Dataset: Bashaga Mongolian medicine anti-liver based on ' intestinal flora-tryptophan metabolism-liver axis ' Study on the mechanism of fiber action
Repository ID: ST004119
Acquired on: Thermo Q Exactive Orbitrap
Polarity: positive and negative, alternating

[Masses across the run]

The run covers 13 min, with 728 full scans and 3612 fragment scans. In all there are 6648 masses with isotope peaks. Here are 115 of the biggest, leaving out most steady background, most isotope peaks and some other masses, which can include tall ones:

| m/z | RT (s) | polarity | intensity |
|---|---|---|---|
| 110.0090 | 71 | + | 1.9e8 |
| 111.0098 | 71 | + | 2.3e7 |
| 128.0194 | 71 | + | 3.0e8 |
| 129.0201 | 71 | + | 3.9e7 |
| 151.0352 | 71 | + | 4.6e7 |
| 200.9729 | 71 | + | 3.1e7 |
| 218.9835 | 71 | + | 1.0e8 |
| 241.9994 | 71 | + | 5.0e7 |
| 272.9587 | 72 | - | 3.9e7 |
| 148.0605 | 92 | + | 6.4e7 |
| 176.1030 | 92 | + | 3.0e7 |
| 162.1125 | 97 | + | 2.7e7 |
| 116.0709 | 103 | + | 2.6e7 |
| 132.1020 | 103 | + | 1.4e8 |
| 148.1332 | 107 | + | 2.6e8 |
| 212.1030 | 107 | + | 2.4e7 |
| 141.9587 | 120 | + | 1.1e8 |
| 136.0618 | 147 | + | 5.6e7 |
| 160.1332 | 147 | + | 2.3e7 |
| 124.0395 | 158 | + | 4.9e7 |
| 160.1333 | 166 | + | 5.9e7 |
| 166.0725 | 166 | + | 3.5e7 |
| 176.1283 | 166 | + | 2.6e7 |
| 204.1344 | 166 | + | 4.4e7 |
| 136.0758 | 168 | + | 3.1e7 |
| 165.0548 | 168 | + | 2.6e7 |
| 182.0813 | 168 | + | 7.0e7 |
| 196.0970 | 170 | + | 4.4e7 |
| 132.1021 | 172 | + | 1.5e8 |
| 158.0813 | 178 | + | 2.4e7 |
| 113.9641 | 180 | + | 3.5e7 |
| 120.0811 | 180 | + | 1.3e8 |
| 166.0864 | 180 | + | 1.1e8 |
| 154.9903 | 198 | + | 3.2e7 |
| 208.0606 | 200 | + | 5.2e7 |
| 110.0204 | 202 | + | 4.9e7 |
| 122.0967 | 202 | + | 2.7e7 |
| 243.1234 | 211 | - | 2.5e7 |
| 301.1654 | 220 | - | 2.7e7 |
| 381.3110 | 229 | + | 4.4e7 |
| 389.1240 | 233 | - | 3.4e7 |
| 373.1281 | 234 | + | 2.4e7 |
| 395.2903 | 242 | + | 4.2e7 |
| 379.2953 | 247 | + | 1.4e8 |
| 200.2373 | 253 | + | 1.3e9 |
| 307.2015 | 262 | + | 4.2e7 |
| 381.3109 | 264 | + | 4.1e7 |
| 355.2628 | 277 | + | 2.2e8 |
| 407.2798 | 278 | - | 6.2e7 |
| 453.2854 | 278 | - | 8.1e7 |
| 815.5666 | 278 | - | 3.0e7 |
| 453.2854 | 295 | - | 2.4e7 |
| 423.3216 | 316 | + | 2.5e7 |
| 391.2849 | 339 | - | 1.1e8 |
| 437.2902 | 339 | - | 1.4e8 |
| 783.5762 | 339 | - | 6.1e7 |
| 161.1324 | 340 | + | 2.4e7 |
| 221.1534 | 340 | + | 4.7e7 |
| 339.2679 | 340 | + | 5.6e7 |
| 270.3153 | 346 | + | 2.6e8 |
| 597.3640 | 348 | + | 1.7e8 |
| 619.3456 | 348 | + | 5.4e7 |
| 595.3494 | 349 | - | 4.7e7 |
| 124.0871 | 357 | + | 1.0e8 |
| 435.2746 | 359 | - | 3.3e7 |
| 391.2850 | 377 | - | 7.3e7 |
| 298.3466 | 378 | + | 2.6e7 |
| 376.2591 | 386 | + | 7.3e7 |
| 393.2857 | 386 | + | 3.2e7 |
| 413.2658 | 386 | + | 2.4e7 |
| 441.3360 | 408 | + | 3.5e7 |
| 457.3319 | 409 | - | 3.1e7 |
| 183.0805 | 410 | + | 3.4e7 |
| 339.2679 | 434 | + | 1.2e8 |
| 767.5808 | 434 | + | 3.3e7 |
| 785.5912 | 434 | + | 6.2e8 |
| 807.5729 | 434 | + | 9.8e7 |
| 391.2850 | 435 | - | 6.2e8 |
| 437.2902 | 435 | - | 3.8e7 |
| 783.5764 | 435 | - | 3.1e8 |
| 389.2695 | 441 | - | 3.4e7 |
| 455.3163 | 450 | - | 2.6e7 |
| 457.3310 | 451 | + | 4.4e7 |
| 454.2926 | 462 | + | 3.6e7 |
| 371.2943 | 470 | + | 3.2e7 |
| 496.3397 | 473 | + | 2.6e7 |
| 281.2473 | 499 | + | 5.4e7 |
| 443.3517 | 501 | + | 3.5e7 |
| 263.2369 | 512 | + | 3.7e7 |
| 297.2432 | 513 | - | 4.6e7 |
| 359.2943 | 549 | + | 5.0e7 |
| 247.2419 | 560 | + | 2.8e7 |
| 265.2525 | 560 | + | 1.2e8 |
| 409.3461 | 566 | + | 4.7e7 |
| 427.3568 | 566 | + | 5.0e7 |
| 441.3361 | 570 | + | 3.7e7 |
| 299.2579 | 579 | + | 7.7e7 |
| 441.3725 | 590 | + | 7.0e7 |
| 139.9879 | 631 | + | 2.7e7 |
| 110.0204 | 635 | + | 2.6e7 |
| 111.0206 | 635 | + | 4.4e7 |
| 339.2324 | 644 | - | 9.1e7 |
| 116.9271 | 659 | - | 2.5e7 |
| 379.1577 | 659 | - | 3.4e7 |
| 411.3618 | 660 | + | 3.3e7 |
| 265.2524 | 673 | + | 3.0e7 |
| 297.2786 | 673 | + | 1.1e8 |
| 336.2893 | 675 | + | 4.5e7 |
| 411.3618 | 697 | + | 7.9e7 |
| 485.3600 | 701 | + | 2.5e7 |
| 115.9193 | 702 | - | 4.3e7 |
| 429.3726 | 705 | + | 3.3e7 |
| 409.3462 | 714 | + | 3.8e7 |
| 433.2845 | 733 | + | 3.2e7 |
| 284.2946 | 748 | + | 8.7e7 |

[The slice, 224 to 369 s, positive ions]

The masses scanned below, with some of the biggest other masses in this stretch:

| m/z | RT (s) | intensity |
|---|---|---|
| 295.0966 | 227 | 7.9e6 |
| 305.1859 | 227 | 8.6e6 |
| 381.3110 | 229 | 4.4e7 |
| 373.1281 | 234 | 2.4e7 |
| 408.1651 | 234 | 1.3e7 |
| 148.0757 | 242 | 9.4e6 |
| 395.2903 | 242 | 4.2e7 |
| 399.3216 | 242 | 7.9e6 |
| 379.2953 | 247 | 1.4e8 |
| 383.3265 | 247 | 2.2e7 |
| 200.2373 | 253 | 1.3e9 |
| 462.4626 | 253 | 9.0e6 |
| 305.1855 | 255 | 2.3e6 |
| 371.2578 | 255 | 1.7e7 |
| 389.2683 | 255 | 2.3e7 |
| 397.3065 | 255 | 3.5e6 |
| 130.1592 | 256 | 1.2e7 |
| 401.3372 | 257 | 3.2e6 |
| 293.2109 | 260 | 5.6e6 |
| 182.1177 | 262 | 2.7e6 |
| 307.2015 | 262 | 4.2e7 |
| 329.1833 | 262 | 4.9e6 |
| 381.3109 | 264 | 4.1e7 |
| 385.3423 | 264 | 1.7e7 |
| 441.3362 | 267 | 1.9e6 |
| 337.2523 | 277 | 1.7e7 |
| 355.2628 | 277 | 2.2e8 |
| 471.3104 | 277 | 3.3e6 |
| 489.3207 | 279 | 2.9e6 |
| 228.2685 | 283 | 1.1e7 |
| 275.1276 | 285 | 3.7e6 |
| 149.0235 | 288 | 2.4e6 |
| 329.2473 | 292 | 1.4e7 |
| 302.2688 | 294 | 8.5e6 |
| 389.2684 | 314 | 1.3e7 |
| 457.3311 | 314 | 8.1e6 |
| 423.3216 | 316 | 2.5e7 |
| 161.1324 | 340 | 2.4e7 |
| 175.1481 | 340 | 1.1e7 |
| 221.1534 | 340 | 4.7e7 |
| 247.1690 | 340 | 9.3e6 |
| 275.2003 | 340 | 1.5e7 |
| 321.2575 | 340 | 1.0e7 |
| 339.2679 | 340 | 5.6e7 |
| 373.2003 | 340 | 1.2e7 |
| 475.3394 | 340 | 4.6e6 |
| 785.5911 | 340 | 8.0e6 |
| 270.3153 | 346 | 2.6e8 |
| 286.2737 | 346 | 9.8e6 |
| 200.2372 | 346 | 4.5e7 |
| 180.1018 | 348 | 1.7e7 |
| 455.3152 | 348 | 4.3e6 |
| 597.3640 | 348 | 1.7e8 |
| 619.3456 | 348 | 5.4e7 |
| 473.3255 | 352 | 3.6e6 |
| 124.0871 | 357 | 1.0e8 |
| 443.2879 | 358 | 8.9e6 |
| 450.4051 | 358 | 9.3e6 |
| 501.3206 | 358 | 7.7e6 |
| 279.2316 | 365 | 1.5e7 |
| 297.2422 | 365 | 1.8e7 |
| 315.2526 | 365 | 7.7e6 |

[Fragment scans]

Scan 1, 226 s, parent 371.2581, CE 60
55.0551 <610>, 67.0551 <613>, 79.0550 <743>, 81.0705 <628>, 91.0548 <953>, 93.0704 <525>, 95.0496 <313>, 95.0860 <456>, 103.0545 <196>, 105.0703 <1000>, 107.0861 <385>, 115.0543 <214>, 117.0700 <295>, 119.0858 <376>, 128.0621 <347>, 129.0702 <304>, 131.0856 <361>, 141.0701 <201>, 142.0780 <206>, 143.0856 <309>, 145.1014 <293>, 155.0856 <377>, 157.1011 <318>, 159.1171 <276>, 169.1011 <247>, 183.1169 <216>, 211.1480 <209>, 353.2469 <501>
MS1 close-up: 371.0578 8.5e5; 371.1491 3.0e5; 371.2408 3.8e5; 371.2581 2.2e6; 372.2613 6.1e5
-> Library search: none. Formula: undetermined. By mass alone: 159.1171 C12H15+, 145.1014 C11H13+, 141.0701 C11H9+, 131.0856 C10H11+, 129.0702 C10H9+, 119.0858 C9H11+, 117.0700 C9H9+, 115.0543 C9H7+, 107.0861 C8H11+, 105.0703 C8H9+, 103.0545 C8H7+, 95.0860 C7H11+, 95.0496 C6H7O+, 93.0704 C7H9+, 91.0548 C7H7+, 81.0705 C6H9+, 79.0550 C6H7+.

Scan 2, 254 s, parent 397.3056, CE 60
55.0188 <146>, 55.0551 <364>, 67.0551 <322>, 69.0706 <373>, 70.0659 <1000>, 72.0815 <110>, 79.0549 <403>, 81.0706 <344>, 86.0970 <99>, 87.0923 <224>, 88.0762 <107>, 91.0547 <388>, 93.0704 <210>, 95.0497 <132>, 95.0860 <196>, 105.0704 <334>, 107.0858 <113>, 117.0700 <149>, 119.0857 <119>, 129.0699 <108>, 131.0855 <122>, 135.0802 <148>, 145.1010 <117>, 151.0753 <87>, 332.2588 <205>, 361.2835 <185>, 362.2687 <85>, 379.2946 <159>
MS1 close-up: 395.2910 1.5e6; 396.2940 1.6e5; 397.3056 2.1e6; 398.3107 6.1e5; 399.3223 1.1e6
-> Best ion formula, uncertain: C22H41N2O4+.
Fragment ions: 55.0188: C3H3O+; 55.0551: C4H7+; 67.0551: C5H7+; 69.0706: C5H9+; 70.0659: C4H8N+; 72.0815: C4H10N+; 79.0549: C6H7+; 81.0706: C6H9+; 86.0970: C5H12N+; 87.0923: C4H11N2+; 88.0762: C4H10NO+; 91.0547: C7H7+; 93.0704: C7H9+; 95.0497: C6H7O+; 95.0860: C7H11+; 105.0704: C8H9+; 107.0858: C8H11+; 117.0700: C9H9+; 119.0857: C9H11+; 129.0699: C10H9+; 131.0855: C10H11+; 135.0802: C9H11O+; 145.1010: C11H13+; 151.0753: C9H11O2+

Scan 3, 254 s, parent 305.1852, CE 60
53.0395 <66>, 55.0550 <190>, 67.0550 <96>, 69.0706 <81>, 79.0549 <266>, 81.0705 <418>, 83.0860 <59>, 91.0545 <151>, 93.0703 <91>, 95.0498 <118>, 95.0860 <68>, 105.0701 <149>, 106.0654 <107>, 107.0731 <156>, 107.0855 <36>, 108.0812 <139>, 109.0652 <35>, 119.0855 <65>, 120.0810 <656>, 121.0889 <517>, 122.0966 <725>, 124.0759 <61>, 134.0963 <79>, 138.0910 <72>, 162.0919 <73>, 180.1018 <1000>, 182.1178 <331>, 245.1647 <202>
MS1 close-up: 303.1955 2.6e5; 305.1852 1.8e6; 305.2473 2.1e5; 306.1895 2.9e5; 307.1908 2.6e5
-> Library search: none. Formula: undetermined. Mass differences fit C2H4O2 to 245.1647. By mass alone: 124.0759 C7H10NO+, 122.0966 C8H12N+, 120.0810 C8H10N+, 108.0812 C7H10N+, 106.0654 C7H8N+, 105.0701 C8H9+, 95.0860 C7H11+, 95.0498 C6H7O+, 93.0703 C7H9+, 91.0545 C7H7+, 83.0860 C6H11+, 81.0705 C6H9+, 79.0549 C6H7+, 69.0706 C5H9+.

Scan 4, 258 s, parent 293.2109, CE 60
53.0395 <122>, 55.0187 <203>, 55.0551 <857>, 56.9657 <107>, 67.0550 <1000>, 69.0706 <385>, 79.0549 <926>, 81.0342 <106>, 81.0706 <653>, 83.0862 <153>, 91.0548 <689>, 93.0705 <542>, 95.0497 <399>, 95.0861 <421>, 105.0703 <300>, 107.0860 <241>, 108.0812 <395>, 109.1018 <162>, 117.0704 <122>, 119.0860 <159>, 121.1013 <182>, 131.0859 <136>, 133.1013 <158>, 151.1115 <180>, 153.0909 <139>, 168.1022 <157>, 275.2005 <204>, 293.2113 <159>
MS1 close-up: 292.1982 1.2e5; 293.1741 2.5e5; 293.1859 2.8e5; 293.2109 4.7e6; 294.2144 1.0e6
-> Ion C18H29O3+, likely [M+H]+ of C18H28O3; structure open.
Fragment ions: 53.0395: C4H5+; 55.0187: C3H3O+; 55.0551: C4H7+; 67.0550: C5H7+; 69.0706: C5H9+; 79.0549: C6H7+; 81.0342: C5H5O+; 81.0706: C6H9+; 83.0862: C6H11+; 91.0548: C7H7+; 93.0705: C7H9+; 95.0497: C6H7O+; 95.0861: C7H11+; 105.0703: C8H9+; 107.0860: C8H11+; 109.1018: C8H13+; 117.0704: C9H9+; 119.0860: C9H11+; 121.1013: C9H13+; 131.0859: C10H11+; 133.1013: C10H13+; 151.1115: C10H15O+; 153.0909: C9H13O2+; 293.2113: C18H29O3+ precursor

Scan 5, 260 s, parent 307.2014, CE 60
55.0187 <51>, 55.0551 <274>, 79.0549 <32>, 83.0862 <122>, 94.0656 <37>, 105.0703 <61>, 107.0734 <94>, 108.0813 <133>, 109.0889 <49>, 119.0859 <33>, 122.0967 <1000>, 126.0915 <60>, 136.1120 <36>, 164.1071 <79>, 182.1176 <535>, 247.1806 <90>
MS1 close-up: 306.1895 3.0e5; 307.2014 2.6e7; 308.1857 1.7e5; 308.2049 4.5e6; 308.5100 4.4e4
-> Best ion formula, uncertain: C17H27N2O3+.
Fragment ions: 55.0187: C3H3O+; 55.0551: C4H7+; 83.0862: C6H11+; 105.0703: C8H9+; 108.0813: C7H10N+; 122.0967: C8H12N+; 126.0915: C7H12NO+; 164.1071: C10H14NO+; 182.1176: C10H16NO2+

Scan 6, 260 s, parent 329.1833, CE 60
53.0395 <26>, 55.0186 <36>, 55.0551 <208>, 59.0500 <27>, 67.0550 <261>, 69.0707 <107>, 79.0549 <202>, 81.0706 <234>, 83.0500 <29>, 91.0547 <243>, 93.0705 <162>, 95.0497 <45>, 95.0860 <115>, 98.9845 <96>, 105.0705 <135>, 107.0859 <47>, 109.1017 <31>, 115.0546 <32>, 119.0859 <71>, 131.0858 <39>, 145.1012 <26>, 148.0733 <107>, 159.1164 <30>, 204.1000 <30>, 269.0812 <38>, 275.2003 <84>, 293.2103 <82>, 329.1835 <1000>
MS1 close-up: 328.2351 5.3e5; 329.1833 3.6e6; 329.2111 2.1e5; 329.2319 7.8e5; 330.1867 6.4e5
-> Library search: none. Formula: undetermined. By mass alone: 131.0858 C10H11+, 119.0859 C9H11+, 115.0546 C9H7+, 109.1017 C8H13+, 107.0859 C8H11+, 105.0705 C8H9+, 95.0860 C7H11+, 95.0497 C6H7O+, 93.0705 C7H9+, 91.0547 C7H7+, 81.0706 C6H9+, 79.0549 C6H7+, 69.0707 C5H9+.

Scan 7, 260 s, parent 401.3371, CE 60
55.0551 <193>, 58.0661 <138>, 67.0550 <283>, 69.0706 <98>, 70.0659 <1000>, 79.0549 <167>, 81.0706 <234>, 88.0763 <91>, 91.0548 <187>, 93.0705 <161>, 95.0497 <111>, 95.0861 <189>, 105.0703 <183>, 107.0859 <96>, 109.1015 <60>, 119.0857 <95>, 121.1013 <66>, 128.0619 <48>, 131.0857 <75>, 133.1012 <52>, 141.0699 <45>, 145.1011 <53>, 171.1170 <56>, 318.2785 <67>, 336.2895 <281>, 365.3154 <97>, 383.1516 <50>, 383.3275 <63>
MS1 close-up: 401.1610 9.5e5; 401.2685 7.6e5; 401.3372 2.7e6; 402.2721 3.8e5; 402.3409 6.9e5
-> Best ion formula, uncertain: C22H45N2O4+.
Fragment ions: 55.0551: C4H7+; 58.0661: C3H8N+; 67.0550: C5H7+; 69.0706: C5H9+; 70.0659: C4H8N+; 79.0549: C6H7+; 81.0706: C6H9+; 88.0763: C4H10NO+; 91.0548: C7H7+; 93.0705: C7H9+; 95.0497: C6H7O+; 95.0861: C7H11+; 105.0703: C8H9+; 107.0859: C8H11+; 109.1015: C8H13+; 119.0857: C9H11+; 121.1013: C9H13+; 131.0857: C10H11+; 133.1012: C10H13+; 141.0699: C11H9+; 145.1011: C11H13+; 171.1170: C13H15+; 383.3275: C22H43N2O3+ loss of H2O

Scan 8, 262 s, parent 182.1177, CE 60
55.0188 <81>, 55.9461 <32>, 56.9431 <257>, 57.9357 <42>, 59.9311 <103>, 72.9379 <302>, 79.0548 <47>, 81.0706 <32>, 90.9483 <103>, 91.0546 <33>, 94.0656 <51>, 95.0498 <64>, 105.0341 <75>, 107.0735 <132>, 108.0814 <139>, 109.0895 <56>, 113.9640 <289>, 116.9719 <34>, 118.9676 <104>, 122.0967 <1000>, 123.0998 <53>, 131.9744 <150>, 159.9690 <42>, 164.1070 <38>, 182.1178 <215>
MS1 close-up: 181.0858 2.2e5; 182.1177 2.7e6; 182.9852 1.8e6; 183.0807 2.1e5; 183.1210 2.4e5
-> Appears at about the same time as scan 5, which has this ion among its fragments, so it may be a piece broken off in the ion source. Without that clue: Best ion formula, uncertain: C10H16NO2+.

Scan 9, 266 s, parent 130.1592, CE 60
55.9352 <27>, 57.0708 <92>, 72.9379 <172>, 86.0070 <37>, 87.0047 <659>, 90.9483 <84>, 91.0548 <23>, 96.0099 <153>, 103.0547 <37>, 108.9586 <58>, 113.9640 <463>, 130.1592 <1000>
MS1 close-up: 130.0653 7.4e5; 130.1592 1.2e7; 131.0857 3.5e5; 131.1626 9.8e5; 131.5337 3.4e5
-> Best ion formula, uncertain: C8H20N+. Much of the strong signal is not assigned to this ion.

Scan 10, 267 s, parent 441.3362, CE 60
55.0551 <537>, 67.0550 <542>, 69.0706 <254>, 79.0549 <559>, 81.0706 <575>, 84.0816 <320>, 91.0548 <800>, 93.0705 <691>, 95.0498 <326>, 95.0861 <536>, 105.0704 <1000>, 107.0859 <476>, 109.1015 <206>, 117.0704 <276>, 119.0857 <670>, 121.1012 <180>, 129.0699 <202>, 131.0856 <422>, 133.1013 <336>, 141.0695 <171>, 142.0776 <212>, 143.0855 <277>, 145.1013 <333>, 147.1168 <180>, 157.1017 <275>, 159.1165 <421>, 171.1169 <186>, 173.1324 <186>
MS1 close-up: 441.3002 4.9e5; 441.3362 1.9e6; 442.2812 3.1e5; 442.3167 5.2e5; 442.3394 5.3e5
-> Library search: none. Formula: undetermined. By mass alone: 157.1017 C12H13+, 145.1013 C11H13+, 133.1013 C10H13+, 121.1012 C9H13+, 119.0857 C9H11+, 117.0704 C9H9+, 109.1015 C8H13+, 107.0859 C8H11+, 105.0704 C8H9+, 95.0861 C7H11+, 95.0498 C6H7O+, 93.0705 C7H9+, 91.0548 C7H7+, 84.0816 C5H10N+, 81.0706 C6H9+, 79.0549 C6H7+, 69.0706 C5H9+.

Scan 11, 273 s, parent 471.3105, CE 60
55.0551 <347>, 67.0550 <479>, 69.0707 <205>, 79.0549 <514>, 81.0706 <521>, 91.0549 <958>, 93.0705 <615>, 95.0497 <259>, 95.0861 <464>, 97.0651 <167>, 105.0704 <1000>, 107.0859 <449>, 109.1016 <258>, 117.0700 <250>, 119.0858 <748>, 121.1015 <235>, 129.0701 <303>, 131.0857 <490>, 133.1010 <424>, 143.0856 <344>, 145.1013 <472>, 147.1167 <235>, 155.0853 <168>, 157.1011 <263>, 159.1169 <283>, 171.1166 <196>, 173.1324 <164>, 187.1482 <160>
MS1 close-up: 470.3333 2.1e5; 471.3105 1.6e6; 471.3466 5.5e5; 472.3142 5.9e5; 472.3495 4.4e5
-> Best ion formula, uncertain: C29H43O5+.
Fragment ions: 55.0551: C4H7+; 67.0550: C5H7+; 69.0707: C5H9+; 79.0549: C6H7+; 81.0706: C6H9+; 91.0549: C7H7+; 93.0705: C7H9+; 95.0497: C6H7O+; 95.0861: C7H11+; 97.0651: C6H9O+; 105.0704: C8H9+; 107.0859: C8H11+; 109.1016: C8H13+; 117.0700: C9H9+; 119.0858: C9H11+; 121.1015: C9H13+; 129.0701: C10H9+; 131.0857: C10H11+; 133.1010: C10H13+; 143.0856: C11H11+; 145.1013: C11H13+; 147.1167: C11H15+; 155.0853: C12H11+; 157.1011: C12H13+; 159.1169: C12H15+; 171.1166: C13H15+; 173.1324: C13H17+; 187.1482: C14H19+

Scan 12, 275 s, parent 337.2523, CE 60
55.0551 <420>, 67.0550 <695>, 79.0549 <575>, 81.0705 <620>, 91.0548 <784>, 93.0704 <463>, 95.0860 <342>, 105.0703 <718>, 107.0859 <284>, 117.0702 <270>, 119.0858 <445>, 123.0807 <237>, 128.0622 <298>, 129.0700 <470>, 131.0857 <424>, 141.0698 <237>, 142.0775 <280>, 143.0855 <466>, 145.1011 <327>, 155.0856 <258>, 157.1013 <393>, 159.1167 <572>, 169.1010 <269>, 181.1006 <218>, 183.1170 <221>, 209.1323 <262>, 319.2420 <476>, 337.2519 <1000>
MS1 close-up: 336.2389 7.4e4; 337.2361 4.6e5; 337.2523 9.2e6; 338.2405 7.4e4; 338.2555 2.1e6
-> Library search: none. Formula: undetermined. By mass alone: 131.0857 C10H11+, 129.0700 C10H9+, 123.0807 C8H11O+, 119.0858 C9H11+, 117.0702 C9H9+, 107.0859 C8H11+, 105.0703 C8H9+, 95.0860 C7H11+, 93.0704 C7H9+, 91.0548 C7H7+, 81.0705 C6H9+, 79.0549 C6H7+.

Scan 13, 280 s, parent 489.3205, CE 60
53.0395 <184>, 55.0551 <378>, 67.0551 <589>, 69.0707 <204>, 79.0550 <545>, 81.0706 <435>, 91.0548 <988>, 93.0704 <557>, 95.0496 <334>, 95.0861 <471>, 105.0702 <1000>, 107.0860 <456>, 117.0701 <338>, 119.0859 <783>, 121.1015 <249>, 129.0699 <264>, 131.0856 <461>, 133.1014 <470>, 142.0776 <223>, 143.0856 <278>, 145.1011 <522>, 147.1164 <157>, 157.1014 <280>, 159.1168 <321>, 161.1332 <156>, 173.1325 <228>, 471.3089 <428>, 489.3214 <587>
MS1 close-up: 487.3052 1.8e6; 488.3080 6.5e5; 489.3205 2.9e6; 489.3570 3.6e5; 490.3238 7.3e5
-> Tentatively CC1(C)CCC2(C(=O)O)CCC3=C(CCC4C3(C)CCC3C4(C)CC(O)C(O)C3(C)C(=O)O)C2C1 or a related isomer (C29H44O6, [M+H]+).
Fragment ions: 53.0395: C4H5+; 55.0551: C4H7+; 67.0551: C5H7+; 69.0707: C5H9+; 79.0550: C6H7+; 81.0706: C6H9+; 91.0548: C7H7+; 93.0704: C7H9+; 95.0496: C6H7O+; 95.0861: C7H11+; 105.0702: C8H9+; 107.0860: C8H11+; 117.0701: C9H9+; 119.0859: C9H11+; 121.1015: C9H13+; 129.0699: C10H9+; 131.0856: C10H11+; 133.1014: C10H13+; 142.0776: C11H10+•; 143.0856: C11H11+; 145.1011: C11H13+; 157.1014: C12H13+; 159.1168: C12H15+; 161.1332: C12H17+; 173.1325: C13H17+; 489.3214: C29H45O6+ precursor
Structure candidates for C29H44O6 [M+H]+, most likely first: CC1(C)CCC2(C(=O)O)CCC3=C(CCC4C3(C)CCC3C4(C)CC(O)C(O)C3(C)C(=O)O)C2C1 34%; other 66%

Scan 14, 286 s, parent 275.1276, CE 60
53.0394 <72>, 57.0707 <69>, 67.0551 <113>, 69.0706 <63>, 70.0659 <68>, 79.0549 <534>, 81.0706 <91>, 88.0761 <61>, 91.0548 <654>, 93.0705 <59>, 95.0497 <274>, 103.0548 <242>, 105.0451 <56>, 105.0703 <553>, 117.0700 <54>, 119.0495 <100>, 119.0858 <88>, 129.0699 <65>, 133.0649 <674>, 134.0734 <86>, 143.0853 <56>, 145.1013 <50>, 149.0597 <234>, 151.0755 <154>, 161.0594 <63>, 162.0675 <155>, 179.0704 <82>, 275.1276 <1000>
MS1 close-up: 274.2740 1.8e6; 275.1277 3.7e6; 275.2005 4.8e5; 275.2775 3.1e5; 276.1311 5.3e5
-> Level 4: C16H19O4+.
Fragment ions: 53.0394: C4H5+; 57.0707: C4H9+; 67.0551: C5H7+; 69.0706: C5H9+; 79.0549: C6H7+; 81.0706: C6H9+; 91.0548: C7H7+; 93.0705: C7H9+; 95.0497: C6H7O+; 103.0548: C8H7+; 105.0703: C8H9+; 117.0700: C9H9+; 119.0495: C8H7O+; 119.0858: C9H11+; 129.0699: C10H9+; 133.0649: C9H9O+; 134.0734: C9H10O+•; 143.0853: C11H11+; 145.1013: C11H13+; 149.0597: C9H9O2+; 151.0755: C9H11O2+; 162.0675: C10H10O2+•; 179.0704: C10H11O3+ loss of C6H8O; 275.1276: C16H19O4+ precursor

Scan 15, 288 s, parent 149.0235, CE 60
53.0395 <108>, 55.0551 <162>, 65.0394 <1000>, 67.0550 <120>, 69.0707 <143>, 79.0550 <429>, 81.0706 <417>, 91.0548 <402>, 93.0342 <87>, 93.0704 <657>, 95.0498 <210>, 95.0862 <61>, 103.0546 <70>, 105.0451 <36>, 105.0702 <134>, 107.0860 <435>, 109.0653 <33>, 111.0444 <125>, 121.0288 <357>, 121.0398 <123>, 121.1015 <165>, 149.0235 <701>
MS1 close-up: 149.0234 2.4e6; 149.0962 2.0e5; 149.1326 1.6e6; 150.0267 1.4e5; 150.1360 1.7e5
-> Best ion formula, uncertain: C8H5O3+. Much of the strong signal is not assigned to this ion.

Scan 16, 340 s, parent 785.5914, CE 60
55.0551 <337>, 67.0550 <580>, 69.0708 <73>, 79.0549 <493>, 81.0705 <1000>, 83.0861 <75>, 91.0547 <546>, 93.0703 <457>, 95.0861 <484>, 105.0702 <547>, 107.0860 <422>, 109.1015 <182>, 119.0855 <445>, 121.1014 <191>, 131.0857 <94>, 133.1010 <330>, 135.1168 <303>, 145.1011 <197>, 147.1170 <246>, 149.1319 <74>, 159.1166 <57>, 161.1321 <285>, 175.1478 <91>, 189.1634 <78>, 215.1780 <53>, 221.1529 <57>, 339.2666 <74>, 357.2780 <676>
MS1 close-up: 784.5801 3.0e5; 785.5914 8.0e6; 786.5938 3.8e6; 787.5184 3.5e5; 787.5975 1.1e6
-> Best ion formula, uncertain: C48H81O8+.
Fragment ions: 55.0551: C4H7+; 67.0550: C5H7+; 69.0708: C5H9+; 79.0549: C6H7+; 81.0705: C6H9+; 83.0861: C6H11+; 91.0547: C7H7+; 93.0703: C7H9+; 95.0861: C7H11+; 105.0702: C8H9+; 107.0860: C8H11+; 109.1015: C8H13+; 119.0855: C9H11+; 121.1014: C9H13+; 131.0857: C10H11+; 133.1010: C10H13+; 135.1168: C10H15+; 145.1011: C11H13+; 147.1170: C11H15+; 159.1166: C12H15+
Structure candidates for C24H40O4 [2M+H]+, most likely first: Hyodeoxycholic acid, CC(CCC(=O)O)C1CCC2C3CC(O)C4CC(O)CCC4(C)C3CCC12C 10%; ChenoDeoxyCholic acid, CC(CCC(=O)O)C1CCC2C3C(O)CC4CC(O)CCC4(C)C3CCC12C 9%; CC(CCC(=O)O)C1CCC2C3CCC4CC(O)CCC4(C)C3C(O)CC12C 6%; 3beta,4beta-Dihydroxy-5beta-cholan-24-oic acid, CC(CCC(=O)O)C1CCC2C3CCC4C(O)C(O)CCC4(C)C3CCC12C 4%; other 71%

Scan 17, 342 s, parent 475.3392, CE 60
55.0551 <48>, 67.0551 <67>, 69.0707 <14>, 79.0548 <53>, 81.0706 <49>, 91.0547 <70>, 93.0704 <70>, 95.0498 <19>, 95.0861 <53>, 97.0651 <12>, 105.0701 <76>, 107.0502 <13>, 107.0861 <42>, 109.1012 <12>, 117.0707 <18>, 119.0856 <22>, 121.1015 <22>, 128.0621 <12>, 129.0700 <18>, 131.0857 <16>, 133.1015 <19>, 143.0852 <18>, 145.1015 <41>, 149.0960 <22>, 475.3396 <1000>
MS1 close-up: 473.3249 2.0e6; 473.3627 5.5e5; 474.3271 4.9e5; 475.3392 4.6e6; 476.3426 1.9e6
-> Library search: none. Formula: undetermined. By mass alone: 145.1015 C11H13+, 133.1015 C10H13+, 131.0857 C10H11+, 129.0700 C10H9+, 121.1015 C9H13+, 119.0856 C9H11+, 117.0707 C9H9+, 109.1012 C8H13+, 107.0861 C8H11+, 105.0701 C8H9+, 97.0651 C6H9O+, 95.0861 C7H11+, 95.0498 C6H7O+, 93.0704 C7H9+, 91.0547 C7H7+, 81.0706 C6H9+, 79.0548 C6H7+.

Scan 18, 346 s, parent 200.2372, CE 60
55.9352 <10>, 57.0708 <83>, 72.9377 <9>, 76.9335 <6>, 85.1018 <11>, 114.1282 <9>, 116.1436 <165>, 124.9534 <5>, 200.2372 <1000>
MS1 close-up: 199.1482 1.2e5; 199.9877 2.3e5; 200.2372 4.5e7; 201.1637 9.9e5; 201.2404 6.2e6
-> Ion formula C13H30N+; adduct and structure open. Likely class: Organonitrogen compounds.
Fragment ions: 57.0708: C4H9+; 85.1018: C6H13+; 114.1282: C7H16N+ loss of C6H14; 116.1436: C7H18N+ loss of C6H12; 200.2372: C13H30N+ precursor

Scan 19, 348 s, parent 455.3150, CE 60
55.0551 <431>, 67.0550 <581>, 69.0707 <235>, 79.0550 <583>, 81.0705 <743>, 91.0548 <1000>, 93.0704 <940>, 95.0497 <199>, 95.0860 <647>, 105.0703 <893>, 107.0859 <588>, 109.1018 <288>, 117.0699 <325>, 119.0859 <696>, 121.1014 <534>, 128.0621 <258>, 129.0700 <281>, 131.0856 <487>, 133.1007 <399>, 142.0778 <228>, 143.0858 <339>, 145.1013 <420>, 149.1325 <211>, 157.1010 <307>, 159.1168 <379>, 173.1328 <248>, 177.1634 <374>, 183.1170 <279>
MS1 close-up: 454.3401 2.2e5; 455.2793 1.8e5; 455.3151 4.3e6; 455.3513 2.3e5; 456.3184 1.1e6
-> Ion formula C29H43O4+; adduct and structure open.
Fragment ions: 55.0551: C4H7+; 67.0550: C5H7+; 69.0707: C5H9+; 79.0550: C6H7+; 81.0705: C6H9+; 91.0548: C7H7+; 93.0704: C7H9+; 95.0497: C6H7O+; 95.0860: C7H11+; 105.0703: C8H9+; 107.0859: C8H11+; 109.1018: C8H13+; 117.0699: C9H9+; 119.0859: C9H11+; 121.1014: C9H13+; 128.0621: C10H8+•; 129.0700: C10H9+; 131.0856: C10H11+; 142.0778: C11H10+•; 143.0858: C11H11+; 145.1013: C11H13+; 149.1325: C11H17+; 157.1010: C12H13+; 159.1168: C12H15+; 173.1328: C13H17+; 183.1170: C14H15+

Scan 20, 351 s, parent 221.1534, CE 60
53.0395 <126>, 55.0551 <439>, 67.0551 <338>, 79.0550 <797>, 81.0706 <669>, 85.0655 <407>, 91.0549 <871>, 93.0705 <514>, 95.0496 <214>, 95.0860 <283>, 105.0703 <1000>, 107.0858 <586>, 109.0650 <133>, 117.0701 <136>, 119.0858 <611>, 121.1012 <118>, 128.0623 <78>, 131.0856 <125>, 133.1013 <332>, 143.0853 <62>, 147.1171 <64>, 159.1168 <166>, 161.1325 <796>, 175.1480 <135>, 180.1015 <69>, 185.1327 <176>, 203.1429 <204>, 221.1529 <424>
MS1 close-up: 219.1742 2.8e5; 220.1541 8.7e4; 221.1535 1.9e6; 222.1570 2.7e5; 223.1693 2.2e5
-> Ion formula C14H21O2+; adduct and structure open.
Fragment ions: 53.0395: C4H5+; 55.0551: C4H7+; 67.0551: C5H7+; 79.0550: C6H7+; 81.0706: C6H9+; 85.0655: C5H9O+; 91.0549: C7H7+; 93.0705: C7H9+; 95.0496: C6H7O+; 95.0860: C7H11+; 105.0703: C8H9+; 107.0858: C8H11+; 109.0650: C7H9O+; 117.0701: C9H9+; 119.0858: C9H11+; 121.1012: C9H13+; 131.0856: C10H11+ loss of C4H10O2; 133.1013: C10H13+ loss of C4H8O2; 143.0853: C11H11+; 147.1171: C11H15+ loss of C3H6O2; 159.1168: C12H15+ loss of C2H6O2; 161.1325: C12H17+ loss of C2H4O2; 175.1480: C13H19+ loss of CH2O2; 185.1327: C14H17+ loss of 2 H2O; 221.1529: C14H21O2+ precursor

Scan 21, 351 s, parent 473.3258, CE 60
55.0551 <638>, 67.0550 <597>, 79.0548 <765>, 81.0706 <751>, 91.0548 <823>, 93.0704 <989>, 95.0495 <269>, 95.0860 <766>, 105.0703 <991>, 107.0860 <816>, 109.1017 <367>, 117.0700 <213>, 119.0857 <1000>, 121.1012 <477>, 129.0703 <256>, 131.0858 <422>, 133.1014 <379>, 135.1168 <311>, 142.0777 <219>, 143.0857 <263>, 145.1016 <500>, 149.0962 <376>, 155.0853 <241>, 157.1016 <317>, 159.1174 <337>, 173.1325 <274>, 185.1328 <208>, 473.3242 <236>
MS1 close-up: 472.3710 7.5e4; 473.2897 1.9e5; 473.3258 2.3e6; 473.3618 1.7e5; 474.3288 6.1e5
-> Ion formula C29H45O5+; adduct and structure open.
Fragment ions: 55.0551: C4H7+; 67.0550: C5H7+; 79.0548: C6H7+; 81.0706: C6H9+; 91.0548: C7H7+; 93.0704: C7H9+; 95.0495: C6H7O+; 95.0860: C7H11+; 105.0703: C8H9+; 107.0860: C8H11+; 109.1017: C8H13+; 117.0700: C9H9+; 119.0857: C9H11+; 121.1012: C9H13+; 129.0703: C10H9+; 131.0858: C10H11+; 133.1014: C10H13+; 135.1168: C10H15+; 142.0777: C11H10+•; 143.0857: C11H11+; 145.1016: C11H13+; 149.0962: C10H13O+; 155.0853: C12H11+; 157.1016: C12H13+; 159.1174: C12H15+; 173.1325: C13H17+; 185.1328: C14H17+; 473.3242: C29H45O5+ precursor

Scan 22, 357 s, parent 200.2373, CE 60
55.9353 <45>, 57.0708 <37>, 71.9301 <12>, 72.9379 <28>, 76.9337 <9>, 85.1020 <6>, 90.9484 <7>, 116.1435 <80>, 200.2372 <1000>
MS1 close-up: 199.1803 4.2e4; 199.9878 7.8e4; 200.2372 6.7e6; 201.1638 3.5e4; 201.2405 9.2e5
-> Ion formula C13H30N+; adduct and structure open. Likely class: Organonitrogen compounds.
Fragment ions: 57.0708: C4H9+; 85.1020: C6H13+; 116.1435: C7H18N+ loss of C6H12; 200.2372: C13H30N+ precursor

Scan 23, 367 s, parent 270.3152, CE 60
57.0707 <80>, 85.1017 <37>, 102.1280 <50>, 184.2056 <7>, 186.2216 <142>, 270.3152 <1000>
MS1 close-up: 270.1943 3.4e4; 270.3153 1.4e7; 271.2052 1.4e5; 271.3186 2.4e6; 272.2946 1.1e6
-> Ion formula C18H40N+; adduct and structure open. Likely class: Organonitrogen compounds.
Fragment ions: 57.0707: C4H9+; 85.1017: C6H13+; 102.1280: C6H16N+; 186.2216: C12H28N+ loss of C6H12; 270.3152: C18H40N+ precursor

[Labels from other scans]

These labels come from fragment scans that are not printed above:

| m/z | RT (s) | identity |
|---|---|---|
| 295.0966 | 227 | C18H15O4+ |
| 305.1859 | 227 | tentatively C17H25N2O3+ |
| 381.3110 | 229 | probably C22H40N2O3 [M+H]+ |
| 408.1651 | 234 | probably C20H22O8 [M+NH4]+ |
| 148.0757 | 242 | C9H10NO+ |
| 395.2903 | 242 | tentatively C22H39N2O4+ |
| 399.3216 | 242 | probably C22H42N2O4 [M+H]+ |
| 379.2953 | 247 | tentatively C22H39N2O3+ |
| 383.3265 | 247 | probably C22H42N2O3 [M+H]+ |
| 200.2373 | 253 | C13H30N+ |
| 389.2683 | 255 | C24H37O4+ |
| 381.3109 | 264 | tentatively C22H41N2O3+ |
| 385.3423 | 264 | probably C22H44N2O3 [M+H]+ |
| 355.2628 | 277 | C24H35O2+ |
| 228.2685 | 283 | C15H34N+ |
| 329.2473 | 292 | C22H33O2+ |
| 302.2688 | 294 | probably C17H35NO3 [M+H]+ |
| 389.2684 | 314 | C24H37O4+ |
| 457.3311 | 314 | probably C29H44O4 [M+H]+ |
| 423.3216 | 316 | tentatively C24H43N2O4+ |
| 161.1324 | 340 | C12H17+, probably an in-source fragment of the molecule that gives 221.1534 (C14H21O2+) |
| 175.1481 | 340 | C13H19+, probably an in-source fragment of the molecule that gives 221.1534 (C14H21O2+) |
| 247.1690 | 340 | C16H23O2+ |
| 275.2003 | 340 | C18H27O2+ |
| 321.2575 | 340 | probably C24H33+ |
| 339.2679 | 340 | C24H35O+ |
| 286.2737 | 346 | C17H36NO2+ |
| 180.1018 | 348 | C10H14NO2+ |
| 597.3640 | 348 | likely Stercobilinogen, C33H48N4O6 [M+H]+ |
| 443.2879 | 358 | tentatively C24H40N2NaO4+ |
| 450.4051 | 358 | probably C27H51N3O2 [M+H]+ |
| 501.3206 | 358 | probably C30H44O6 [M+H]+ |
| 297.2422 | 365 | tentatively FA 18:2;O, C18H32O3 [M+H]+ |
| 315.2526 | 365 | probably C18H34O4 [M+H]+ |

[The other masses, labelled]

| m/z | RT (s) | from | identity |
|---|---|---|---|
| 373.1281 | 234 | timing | probably [M+H-H2O]+ of the molecule that gives 408.1651 (C20H22O8) |
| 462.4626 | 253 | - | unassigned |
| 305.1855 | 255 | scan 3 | unassigned |
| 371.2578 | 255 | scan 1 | unassigned |
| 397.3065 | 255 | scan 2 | tentatively C22H41N2O4+ |
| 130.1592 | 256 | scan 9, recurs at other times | tentatively C8H20N+ (the spectrum may be mixed) (perhaps background, or a peak's tail) |
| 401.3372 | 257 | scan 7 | tentatively C22H45N2O4+ |
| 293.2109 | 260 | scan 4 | probably C18H28O3 [M+H]+ |
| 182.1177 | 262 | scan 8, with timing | C10H16NO2+, probably an in-source fragment of the molecule that gives 307.2015 (tentatively C17H27N2O3+) |
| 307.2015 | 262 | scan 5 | tentatively C17H27N2O3+ |
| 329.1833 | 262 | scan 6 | unassigned |
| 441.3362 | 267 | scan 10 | unassigned |
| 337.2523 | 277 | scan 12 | unassigned |
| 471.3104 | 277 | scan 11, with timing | probably [M+H-H2O]+ of the molecule that gives 489.3207 (C29H44O6) |
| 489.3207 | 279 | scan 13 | tentatively CC1(C)CCC2(C(=O)O)CCC3=C(CCC4C3(C)CCC3C4(C)CC(O)C(O)C3(C)C(=O)O)C2C1 or an isomer, C29H44O6 [M+H]+ |
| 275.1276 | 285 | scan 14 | C16H19O4+ |
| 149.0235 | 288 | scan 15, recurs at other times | tentatively C8H5O3+ (the spectrum may be mixed) (perhaps background, or a peak's tail) |
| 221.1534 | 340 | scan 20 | C14H21O2+ |
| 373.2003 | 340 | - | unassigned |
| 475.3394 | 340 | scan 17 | unassigned |
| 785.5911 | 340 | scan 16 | tentatively C48H81O8+ |
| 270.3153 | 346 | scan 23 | C18H40N+ |
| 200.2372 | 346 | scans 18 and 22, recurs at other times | C13H30N+ (perhaps background, or a peak's tail) |
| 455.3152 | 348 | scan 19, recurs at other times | C29H43O4+ (perhaps background, or a peak's tail) |
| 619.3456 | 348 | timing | probably [M+Na]+ of the molecule that gives 597.3640 (likely Stercobilinogen) |
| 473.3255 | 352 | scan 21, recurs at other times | C29H45O5+ (perhaps background, or a peak's tail) |
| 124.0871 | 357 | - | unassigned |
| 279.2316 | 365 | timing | probably [M+H-H2O]+ of the molecule that gives 297.2422 (tentatively FA 18:2;O) |

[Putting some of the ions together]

- At 234 s, 2 masses probably come from one molecule, C20H22O8: 408.1651 [M+NH4]+ and 373.1281 [M+H-H2O]+.
- At 279 s, 2 masses probably come from one molecule, tentatively CC1(C)CCC2(C(=O)O)CCC3=C(CCC4C3(C)CCC3C4(C)CC(O)C(O)C3(C)C(=O)O)C2C1 or an isomer (C29H44O6): 489.3207 [M+H]+ and 471.3104 [M+H-H2O]+.
- At 348 s, 2 masses probably come from one molecule, likely Stercobilinogen (C33H48N4O6): 597.3640 [M+H]+ and 619.3456 [M+Na]+.
- At 365 s, 2 masses probably come from one molecule, tentatively FA 18:2;O (C18H32O3): 297.2422 [M+H]+ and 279.2316 [M+H-H2O]+.